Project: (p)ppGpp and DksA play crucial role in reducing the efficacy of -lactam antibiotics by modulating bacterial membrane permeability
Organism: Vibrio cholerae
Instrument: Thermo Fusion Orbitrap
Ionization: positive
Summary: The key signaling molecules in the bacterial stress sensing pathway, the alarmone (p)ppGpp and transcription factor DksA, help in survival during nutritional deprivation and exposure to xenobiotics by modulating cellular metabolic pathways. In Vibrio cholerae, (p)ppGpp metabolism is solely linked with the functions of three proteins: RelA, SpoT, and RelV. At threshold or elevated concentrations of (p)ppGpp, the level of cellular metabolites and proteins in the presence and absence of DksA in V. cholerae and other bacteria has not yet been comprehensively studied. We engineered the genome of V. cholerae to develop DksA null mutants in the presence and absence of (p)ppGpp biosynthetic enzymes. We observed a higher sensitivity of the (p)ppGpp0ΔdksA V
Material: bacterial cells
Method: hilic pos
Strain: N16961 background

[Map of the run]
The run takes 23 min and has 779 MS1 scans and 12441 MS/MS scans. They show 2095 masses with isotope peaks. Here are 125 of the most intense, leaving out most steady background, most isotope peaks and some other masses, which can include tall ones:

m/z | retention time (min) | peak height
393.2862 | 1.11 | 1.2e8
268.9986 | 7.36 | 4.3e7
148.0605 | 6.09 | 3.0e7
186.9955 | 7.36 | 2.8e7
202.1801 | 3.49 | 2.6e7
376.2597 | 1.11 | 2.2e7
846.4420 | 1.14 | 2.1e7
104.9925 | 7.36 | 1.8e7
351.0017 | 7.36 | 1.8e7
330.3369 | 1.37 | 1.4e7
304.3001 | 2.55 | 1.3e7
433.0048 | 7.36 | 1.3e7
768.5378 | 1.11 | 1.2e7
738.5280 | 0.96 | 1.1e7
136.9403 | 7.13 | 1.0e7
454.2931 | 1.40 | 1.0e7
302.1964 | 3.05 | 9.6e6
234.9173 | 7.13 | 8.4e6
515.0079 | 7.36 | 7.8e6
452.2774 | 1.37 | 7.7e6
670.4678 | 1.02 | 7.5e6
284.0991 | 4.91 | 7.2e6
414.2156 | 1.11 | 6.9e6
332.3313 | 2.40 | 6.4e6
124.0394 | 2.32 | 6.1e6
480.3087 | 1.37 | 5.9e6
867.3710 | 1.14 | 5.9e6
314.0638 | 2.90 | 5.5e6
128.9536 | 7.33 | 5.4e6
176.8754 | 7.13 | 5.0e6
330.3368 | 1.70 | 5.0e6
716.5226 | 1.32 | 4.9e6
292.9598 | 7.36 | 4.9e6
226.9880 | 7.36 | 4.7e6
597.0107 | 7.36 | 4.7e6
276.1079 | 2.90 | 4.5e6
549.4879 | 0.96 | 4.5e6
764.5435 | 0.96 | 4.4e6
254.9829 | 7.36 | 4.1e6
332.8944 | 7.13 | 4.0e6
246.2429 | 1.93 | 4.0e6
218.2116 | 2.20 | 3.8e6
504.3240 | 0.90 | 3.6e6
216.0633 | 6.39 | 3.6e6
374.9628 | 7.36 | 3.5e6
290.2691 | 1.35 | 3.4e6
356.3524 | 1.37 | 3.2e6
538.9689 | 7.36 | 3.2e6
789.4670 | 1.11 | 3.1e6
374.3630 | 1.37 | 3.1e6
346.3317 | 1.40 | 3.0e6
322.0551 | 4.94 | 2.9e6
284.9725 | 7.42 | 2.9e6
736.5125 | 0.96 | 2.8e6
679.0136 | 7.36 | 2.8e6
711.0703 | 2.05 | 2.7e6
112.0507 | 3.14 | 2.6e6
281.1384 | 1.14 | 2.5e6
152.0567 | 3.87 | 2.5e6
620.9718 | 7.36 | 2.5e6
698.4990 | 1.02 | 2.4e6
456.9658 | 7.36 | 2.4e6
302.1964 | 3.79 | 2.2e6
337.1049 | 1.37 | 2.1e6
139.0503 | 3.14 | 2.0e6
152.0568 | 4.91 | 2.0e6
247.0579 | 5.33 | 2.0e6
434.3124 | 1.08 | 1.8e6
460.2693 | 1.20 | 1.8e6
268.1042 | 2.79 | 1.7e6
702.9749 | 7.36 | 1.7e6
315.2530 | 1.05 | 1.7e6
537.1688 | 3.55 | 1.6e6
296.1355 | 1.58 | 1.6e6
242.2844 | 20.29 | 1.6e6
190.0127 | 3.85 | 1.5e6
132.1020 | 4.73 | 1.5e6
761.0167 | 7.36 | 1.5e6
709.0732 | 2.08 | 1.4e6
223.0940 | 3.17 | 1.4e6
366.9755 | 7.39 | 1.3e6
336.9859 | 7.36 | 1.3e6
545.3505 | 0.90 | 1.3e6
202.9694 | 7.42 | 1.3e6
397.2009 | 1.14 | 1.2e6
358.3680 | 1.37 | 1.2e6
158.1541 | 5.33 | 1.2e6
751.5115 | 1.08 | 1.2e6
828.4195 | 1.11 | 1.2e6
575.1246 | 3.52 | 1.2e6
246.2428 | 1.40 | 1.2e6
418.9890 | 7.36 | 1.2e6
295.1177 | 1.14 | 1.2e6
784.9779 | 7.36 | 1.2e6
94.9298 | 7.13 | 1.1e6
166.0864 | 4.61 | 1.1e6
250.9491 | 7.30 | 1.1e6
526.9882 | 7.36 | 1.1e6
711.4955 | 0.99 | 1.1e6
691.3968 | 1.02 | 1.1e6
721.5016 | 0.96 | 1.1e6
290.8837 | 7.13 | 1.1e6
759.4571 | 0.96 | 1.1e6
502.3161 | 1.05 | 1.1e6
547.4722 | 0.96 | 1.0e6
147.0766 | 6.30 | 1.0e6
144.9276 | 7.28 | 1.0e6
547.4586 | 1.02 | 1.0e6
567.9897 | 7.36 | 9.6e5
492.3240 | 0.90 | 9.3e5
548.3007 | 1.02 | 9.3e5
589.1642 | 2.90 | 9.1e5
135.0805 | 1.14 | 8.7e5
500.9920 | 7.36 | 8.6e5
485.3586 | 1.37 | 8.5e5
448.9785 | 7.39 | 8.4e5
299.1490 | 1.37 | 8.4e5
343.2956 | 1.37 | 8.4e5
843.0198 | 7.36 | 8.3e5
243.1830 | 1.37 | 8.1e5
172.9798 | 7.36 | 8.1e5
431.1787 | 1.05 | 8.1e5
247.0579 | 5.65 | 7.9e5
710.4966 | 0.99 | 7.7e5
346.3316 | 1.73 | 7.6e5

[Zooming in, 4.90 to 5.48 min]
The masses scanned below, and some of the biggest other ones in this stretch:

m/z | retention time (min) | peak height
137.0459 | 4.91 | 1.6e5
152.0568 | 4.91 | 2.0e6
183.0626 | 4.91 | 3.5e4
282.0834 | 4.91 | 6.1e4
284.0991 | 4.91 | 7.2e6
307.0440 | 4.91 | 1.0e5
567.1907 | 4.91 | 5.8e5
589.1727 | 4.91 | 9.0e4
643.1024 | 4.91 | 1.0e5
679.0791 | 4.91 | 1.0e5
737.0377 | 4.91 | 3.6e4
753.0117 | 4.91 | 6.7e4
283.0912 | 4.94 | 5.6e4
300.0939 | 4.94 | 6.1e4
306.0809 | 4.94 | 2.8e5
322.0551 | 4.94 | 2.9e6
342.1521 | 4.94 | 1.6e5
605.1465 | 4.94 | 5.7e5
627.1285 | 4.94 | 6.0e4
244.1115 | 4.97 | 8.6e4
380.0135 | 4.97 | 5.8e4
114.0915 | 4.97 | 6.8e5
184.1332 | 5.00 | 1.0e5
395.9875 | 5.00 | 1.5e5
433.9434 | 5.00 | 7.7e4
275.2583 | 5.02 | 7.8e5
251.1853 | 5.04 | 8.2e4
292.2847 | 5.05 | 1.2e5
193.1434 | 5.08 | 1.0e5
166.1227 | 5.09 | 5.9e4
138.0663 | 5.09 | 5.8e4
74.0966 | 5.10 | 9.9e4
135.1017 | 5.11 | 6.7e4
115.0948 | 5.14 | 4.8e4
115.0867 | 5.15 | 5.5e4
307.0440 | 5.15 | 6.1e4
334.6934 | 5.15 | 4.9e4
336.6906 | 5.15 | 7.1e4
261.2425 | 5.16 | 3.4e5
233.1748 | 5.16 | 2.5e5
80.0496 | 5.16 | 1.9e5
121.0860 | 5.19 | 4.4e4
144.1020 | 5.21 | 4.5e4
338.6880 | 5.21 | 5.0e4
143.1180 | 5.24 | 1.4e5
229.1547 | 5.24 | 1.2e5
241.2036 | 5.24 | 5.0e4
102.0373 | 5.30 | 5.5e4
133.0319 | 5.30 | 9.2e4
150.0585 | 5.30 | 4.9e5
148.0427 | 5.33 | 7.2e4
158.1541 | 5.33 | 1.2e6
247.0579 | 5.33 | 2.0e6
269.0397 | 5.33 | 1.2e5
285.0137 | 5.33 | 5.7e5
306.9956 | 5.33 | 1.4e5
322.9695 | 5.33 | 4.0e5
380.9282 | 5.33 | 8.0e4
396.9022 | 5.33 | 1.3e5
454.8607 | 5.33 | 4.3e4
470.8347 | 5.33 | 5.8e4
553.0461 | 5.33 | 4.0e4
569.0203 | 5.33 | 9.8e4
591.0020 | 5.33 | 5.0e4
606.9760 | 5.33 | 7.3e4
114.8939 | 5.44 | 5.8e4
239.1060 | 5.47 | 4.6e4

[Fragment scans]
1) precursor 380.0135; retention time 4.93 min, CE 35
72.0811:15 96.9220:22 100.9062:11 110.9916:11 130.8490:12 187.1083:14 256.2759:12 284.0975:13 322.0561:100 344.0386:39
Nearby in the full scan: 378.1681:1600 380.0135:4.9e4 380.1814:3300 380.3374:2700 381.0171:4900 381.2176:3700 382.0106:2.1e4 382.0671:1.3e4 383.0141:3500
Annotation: Neutral losses: HCl to 344.0386. Formula: undetermined. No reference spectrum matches.

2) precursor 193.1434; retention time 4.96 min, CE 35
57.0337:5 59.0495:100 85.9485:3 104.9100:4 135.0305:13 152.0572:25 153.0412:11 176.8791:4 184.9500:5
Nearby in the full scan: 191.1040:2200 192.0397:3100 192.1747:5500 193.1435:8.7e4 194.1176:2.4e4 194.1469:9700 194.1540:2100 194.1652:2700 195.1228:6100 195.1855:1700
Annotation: Likely formula C9H20O4 ([M+H]+, ion C9H21O4+). (p = 0.83).
Ranked candidates for C9H20O4 [M+H]+: 2-[2-(2-hydroxypropoxy)propoxy]propan-1-ol, CC(O)COC(C)COC(C)CO (9%); 1-[2-(2-hydroxypropoxy)propoxy]propan-2-ol, CC(O)COCC(C)OCC(C)O (4%); other (87%)

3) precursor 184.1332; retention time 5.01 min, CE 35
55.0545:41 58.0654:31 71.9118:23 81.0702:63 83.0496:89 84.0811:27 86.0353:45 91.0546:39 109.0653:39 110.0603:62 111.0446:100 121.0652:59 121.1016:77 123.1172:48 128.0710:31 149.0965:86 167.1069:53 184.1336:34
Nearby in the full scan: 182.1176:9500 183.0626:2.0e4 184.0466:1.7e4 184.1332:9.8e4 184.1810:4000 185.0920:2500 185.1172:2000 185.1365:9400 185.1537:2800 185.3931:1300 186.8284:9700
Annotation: Ion formula C10H18NO2+; adduct and structure open. (p = 0.97)

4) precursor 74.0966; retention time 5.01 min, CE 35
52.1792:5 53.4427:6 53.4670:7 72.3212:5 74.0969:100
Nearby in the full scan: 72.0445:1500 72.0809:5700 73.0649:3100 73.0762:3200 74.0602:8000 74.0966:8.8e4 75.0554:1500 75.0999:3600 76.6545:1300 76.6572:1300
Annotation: Ion formula C4H12N+; adduct and structure open. This scan alone may not settle the call.

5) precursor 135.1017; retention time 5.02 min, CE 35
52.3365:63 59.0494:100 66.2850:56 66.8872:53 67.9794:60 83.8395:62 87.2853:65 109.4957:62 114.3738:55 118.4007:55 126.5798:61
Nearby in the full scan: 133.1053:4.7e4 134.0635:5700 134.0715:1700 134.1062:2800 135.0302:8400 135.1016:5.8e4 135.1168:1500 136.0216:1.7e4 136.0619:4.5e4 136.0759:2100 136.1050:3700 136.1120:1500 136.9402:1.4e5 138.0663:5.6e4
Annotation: Likely formula C6H14O3 ([M+H]+, ion C6H15O3+). Some main peaks are unassigned, so the spectrum may be mixed.

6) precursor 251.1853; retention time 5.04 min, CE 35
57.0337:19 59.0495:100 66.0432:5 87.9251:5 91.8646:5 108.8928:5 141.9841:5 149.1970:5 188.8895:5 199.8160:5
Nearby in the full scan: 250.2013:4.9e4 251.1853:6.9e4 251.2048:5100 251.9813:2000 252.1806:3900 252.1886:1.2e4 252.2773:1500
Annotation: [M+H]+ of C12H26O5; best candidate, uncertain: Tetrapropylene glycol, CC(O)COC(C)COC(C)COC(C)CO. (p = 0.65).
Ranked candidates for C12H26O5 [M+H]+: Tetrapropylene glycol, CC(O)COC(C)COC(C)COC(C)CO (65%); CC(O)COC(C)COCC(C)OCC(C)O (4%); other (31%)

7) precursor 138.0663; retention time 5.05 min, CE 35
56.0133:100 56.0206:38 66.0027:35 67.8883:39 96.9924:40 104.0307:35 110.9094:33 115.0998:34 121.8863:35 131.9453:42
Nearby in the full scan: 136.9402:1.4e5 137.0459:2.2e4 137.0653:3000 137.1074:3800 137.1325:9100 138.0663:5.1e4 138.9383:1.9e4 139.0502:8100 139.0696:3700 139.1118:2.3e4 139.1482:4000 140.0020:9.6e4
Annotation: Likely formula C6H7N3O ([M+H]+, ion C6H8N3O+). Some main peaks are unassigned, so the spectrum may be mixed.

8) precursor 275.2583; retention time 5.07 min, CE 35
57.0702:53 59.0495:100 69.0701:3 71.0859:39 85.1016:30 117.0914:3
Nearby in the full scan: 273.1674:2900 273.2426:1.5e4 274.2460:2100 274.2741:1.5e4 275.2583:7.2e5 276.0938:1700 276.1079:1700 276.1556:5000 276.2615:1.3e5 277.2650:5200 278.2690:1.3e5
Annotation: Likely formula C16H34O3 ([M+H]+, ion C16H35O3+). (p = 0.99).
Ranked candidates for C16H34O3 [M+H]+: 1-(1-decoxypropan-2-yloxy)propan-2-ol, CCCCCCCCCCOCC(C)OCC(C)O (11%); CC(C)CCCC(C)CCOCC(C)OCC(C)O (in silico) (8%); other (81%)

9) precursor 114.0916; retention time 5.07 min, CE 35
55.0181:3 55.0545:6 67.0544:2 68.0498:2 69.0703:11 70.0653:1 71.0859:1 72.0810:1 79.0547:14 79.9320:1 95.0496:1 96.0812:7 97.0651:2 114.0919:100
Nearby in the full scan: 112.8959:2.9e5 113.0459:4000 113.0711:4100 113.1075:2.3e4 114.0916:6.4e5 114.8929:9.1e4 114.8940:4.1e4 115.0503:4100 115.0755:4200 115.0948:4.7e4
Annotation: Ion formula C6H12NO+; adduct and structure open. (p = 1.00)

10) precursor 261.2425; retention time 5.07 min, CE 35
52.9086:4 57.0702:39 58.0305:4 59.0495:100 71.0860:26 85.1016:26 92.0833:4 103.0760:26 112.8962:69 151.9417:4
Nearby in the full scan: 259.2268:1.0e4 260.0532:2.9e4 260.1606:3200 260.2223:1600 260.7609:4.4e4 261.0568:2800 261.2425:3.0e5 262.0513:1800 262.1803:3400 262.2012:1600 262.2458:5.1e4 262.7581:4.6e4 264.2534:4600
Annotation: Likely formula C15H32O3 ([M+H]+, ion C15H33O3+). (p = 0.97).
Ranked candidates for C15H32O3 [M+H]+: 1-[2-(2-methoxyethoxy)ethoxy]decane, CCCCCCCCCCOCCOCCOC (45%); other (55%)

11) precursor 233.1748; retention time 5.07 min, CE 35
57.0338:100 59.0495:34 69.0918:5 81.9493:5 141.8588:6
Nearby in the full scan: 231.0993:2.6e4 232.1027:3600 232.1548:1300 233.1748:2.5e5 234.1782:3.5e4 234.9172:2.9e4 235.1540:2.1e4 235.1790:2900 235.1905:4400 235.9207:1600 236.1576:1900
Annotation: Ion formula C12H25O4+; adduct and structure open. (p = 0.98)

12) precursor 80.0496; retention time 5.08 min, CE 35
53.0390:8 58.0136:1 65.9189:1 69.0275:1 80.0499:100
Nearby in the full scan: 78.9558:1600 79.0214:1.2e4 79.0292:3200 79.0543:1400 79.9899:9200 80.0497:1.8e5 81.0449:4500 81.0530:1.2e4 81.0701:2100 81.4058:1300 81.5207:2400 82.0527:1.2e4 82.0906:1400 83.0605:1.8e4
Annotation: Ion formula C5H6N+; adduct and structure open. (p = 1.00)

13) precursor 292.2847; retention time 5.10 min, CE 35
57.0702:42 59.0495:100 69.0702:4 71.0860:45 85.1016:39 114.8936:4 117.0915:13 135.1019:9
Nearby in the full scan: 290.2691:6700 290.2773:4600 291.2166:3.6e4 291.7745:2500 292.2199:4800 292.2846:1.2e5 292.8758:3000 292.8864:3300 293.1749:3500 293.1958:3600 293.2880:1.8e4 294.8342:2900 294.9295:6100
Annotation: Likely formula C16H34O3 ([M+NH4]+, ion C16H38NO3+). (p = 0.95)

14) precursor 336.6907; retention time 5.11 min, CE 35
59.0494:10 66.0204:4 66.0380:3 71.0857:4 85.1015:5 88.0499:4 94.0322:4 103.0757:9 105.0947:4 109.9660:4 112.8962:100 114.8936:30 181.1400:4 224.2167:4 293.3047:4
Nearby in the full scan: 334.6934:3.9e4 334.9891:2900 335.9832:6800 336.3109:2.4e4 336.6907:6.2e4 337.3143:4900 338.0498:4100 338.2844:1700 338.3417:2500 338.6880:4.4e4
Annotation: Reads as inorganic or metal-containing ion. (p = 0.80)

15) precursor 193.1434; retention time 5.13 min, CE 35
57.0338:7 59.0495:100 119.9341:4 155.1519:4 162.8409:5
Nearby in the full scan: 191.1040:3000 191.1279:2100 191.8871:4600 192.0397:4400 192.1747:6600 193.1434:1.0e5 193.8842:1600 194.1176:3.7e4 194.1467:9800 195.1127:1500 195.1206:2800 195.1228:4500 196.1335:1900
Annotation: Ion formula C9H21O4+; adduct and structure open. (p = 0.98)

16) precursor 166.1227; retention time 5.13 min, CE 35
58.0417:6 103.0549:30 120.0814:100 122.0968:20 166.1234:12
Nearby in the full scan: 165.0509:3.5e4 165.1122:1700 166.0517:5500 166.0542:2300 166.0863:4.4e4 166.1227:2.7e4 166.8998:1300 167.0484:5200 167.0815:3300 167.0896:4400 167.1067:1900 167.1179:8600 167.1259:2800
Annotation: Ion formula C10H16NO+; adduct and structure open. (p = 1.00)

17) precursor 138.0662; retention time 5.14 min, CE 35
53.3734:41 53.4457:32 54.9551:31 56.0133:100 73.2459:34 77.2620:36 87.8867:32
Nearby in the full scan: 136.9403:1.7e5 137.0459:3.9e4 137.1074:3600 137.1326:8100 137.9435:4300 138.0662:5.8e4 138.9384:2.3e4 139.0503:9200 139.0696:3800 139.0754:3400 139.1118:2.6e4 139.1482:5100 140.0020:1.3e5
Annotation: Likely formula C6H7N3O ([M+H]+, ion C6H8N3O+). Some main peaks are unassigned, so the spectrum may be mixed.

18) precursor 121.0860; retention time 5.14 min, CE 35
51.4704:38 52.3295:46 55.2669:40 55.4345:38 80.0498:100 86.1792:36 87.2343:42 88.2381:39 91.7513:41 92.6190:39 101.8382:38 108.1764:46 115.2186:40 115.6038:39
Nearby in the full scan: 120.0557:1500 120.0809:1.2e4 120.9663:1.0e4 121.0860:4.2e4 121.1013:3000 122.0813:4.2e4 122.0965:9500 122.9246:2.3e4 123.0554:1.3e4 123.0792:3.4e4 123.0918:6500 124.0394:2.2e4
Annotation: Ion formula probably C5H13O3+. This scan alone may not settle the call. Some main peaks are unassigned, so the spectrum may be mixed.

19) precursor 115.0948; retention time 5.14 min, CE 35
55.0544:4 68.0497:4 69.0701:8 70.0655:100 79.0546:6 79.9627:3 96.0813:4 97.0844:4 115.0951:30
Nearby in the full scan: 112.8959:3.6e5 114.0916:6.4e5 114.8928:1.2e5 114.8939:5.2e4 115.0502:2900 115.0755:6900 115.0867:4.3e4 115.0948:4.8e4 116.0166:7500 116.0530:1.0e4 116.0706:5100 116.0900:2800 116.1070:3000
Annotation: [M+H]+ of C6H11NO; best candidate, uncertain: Caprolactam, OC1=NCCCCC1. What was isolated is the M+1 isotope of that ion. (p = 0.67) The spectrum may be mixed.

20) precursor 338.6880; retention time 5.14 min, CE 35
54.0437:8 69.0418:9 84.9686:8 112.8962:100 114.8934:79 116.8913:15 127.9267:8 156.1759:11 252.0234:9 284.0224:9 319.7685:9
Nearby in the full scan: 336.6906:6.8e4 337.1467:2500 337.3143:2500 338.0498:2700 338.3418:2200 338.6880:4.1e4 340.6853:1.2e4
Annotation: Reads as inorganic or metal-containing ion. This scan alone may not settle the call. (p = 0.78)

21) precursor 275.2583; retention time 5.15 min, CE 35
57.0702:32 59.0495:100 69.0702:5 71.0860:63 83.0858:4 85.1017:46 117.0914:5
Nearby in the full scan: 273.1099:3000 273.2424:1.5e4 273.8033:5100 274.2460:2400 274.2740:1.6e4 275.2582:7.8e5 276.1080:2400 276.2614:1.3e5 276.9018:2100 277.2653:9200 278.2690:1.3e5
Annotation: Likely formula C16H34O3 ([M+H]+, ion C16H35O3+). (p = 0.99).
Ranked candidates for C16H34O3 [M+H]+: 1-(1-decoxypropan-2-yloxy)propan-2-ol, CCCCCCCCCCOCC(C)OCC(C)O (11%); CC(C)CCCC(C)CCOCC(C)OCC(C)O (in silico) (8%); other (81%)

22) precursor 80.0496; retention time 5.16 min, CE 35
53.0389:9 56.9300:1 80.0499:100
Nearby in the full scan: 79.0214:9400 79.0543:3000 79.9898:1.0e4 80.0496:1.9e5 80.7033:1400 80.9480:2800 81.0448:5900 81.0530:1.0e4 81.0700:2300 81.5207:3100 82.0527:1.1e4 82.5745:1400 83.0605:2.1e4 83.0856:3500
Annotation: Neutral losses: HCN to 53.0389. Ion formula C5H6N+; adduct and structure open. This scan alone may not settle the call. (p = 0.97)

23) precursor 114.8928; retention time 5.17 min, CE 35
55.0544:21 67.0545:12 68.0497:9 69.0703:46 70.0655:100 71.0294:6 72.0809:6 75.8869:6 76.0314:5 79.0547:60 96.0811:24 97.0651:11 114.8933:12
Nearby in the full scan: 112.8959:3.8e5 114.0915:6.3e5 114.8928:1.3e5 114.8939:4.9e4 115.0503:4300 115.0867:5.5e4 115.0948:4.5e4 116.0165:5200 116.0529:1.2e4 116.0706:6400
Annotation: Formula: undetermined. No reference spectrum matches. The spectrum may be mixed.

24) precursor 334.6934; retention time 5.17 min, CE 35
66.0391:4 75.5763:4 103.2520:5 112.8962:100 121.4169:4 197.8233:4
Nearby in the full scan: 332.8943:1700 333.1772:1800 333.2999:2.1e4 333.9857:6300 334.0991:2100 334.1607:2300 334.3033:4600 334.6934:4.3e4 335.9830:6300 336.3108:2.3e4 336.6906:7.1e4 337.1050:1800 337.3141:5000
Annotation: Reads as inorganic or metal-containing ion. This scan alone may not settle the call. (p = 0.78)

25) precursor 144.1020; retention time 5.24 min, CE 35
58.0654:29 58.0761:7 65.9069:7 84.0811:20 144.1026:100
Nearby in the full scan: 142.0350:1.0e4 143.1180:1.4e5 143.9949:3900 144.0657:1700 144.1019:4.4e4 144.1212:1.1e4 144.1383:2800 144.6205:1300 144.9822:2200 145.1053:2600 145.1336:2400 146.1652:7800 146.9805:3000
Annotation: Ion formula C7H14NO2+; adduct and structure open. (p = 0.99)

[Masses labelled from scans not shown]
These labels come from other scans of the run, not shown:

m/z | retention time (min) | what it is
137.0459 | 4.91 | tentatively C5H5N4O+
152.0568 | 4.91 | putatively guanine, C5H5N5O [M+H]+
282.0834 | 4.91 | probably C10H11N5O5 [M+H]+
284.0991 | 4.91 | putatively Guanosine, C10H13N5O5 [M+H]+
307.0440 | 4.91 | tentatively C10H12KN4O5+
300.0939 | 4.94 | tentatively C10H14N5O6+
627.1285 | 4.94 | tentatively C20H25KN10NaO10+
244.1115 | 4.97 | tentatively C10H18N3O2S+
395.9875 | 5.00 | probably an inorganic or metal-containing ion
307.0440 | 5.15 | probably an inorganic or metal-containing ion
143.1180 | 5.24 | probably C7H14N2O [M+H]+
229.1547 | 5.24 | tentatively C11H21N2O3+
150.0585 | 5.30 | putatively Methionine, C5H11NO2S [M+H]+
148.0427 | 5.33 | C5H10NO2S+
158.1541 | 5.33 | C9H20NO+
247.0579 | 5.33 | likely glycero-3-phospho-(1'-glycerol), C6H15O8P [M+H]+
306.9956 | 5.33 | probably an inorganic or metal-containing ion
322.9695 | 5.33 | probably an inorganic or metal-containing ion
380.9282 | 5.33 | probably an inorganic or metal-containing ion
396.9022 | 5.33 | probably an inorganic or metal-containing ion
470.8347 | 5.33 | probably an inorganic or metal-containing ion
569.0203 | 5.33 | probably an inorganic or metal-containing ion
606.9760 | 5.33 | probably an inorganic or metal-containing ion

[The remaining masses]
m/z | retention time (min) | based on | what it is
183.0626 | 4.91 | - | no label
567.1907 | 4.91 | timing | probably [2M+H]+ of the molecule that gives 284.0991 (putatively Guanosine)
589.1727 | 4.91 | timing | probably [2M+Na]+ of the molecule that gives 284.0991 (putatively Guanosine)
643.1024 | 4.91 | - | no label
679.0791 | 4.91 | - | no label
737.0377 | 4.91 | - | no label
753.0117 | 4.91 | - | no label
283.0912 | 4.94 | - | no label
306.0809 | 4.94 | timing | probably [M+Na]+ of the molecule that gives 284.0991 (putatively Guanosine)
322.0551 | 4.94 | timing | probably [M+K]+ of the molecule that gives 284.0991 (putatively Guanosine)
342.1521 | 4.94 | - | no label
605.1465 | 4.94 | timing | probably [2M+K]+ of the molecule that gives 284.0991 (putatively Guanosine)
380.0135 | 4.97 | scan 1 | no label
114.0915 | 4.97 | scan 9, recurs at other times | C6H12NO+ (perhaps background, or a peak's tail)
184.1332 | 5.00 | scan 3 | C10H18NO2+
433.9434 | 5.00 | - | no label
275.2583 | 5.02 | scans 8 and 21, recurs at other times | probably C16H34O3 [M+H]+ (perhaps background, or a peak's tail)
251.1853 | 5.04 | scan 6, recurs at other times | tentatively Tetrapropylene glycol, C12H26O5 [M+H]+, usually a lab contaminant (perhaps background, or a peak's tail)
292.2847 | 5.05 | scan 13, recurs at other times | probably C16H34O3 [M+NH4]+ (perhaps background, or a peak's tail)
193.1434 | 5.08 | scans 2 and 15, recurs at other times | probably C9H20O4 [M+H]+ (perhaps background, or a peak's tail)
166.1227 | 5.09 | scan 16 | C10H16NO+
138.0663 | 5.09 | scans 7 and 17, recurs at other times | probably C6H7N3O [M+H]+ (the spectrum may be mixed) (perhaps background, or a peak's tail)
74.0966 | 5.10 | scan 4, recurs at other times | probably C4H12N+ (perhaps background, or a peak's tail)
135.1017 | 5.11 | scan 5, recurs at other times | probably C6H14O3 [M+H]+ (the spectrum may be mixed) (perhaps background, or a peak's tail)
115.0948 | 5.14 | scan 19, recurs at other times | perhaps an isotope peak of C6H12NO+ (perhaps background, or a peak's tail)
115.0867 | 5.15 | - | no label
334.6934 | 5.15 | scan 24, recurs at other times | probably an inorganic or metal-containing ion (perhaps background, or a peak's tail)
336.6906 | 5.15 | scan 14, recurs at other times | probably an inorganic or metal-containing ion (perhaps background, or a peak's tail)
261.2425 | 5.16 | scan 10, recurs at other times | probably C15H32O3 [M+H]+ (perhaps background, or a peak's tail)
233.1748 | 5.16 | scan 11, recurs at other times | C12H25O4+ (perhaps background, or a peak's tail)
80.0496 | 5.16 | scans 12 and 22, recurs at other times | C5H6N+ (perhaps background, or a peak's tail)
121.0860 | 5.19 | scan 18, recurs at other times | tentatively C5H13O3+ (the spectrum may be mixed) (perhaps background, or a peak's tail)
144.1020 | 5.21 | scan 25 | C7H14NO2+
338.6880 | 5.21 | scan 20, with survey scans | probably an isotope peak of 336.6906
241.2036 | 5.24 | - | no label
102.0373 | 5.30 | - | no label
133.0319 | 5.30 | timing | probably [M+H-NH3]+ of the molecule that gives 150.0585 (putatively Methionine)
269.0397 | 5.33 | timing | probably [M+Na]+ of the molecule that gives 247.0579 (likely glycero-3-phospho-(1'-glycerol))
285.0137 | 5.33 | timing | probably [M+K]+ of the molecule that gives 247.0579 (likely glycero-3-phospho-(1'-glycerol))
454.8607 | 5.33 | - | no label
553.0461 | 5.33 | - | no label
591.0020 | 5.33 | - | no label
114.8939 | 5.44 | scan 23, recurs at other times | no label (perhaps background, or a peak's tail)
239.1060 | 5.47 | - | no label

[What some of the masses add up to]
- At 4.91 min, 6 masses probably come from one molecule, putatively Guanosine (C10H13N5O5): 284.0991 [M+H]+, 306.0809 [M+Na]+, 322.0551 [M+K]+, 567.1907 [2M+H]+, 589.1727 [2M+Na]+ and 605.1465 [2M+K]+.
- At 5.30 min, 2 masses probably come from one molecule, putatively Methionine (C5H11NO2S): 150.0585 [M+H]+ and 133.0319 [M+H-NH3]+.
- At 5.33 min, 3 masses probably come from one molecule, likely glycero-3-phospho-(1'-glycerol) (C6H15O8P): 247.0579 [M+H]+, 269.0397 [M+Na]+ and 285.0137 [M+K]+.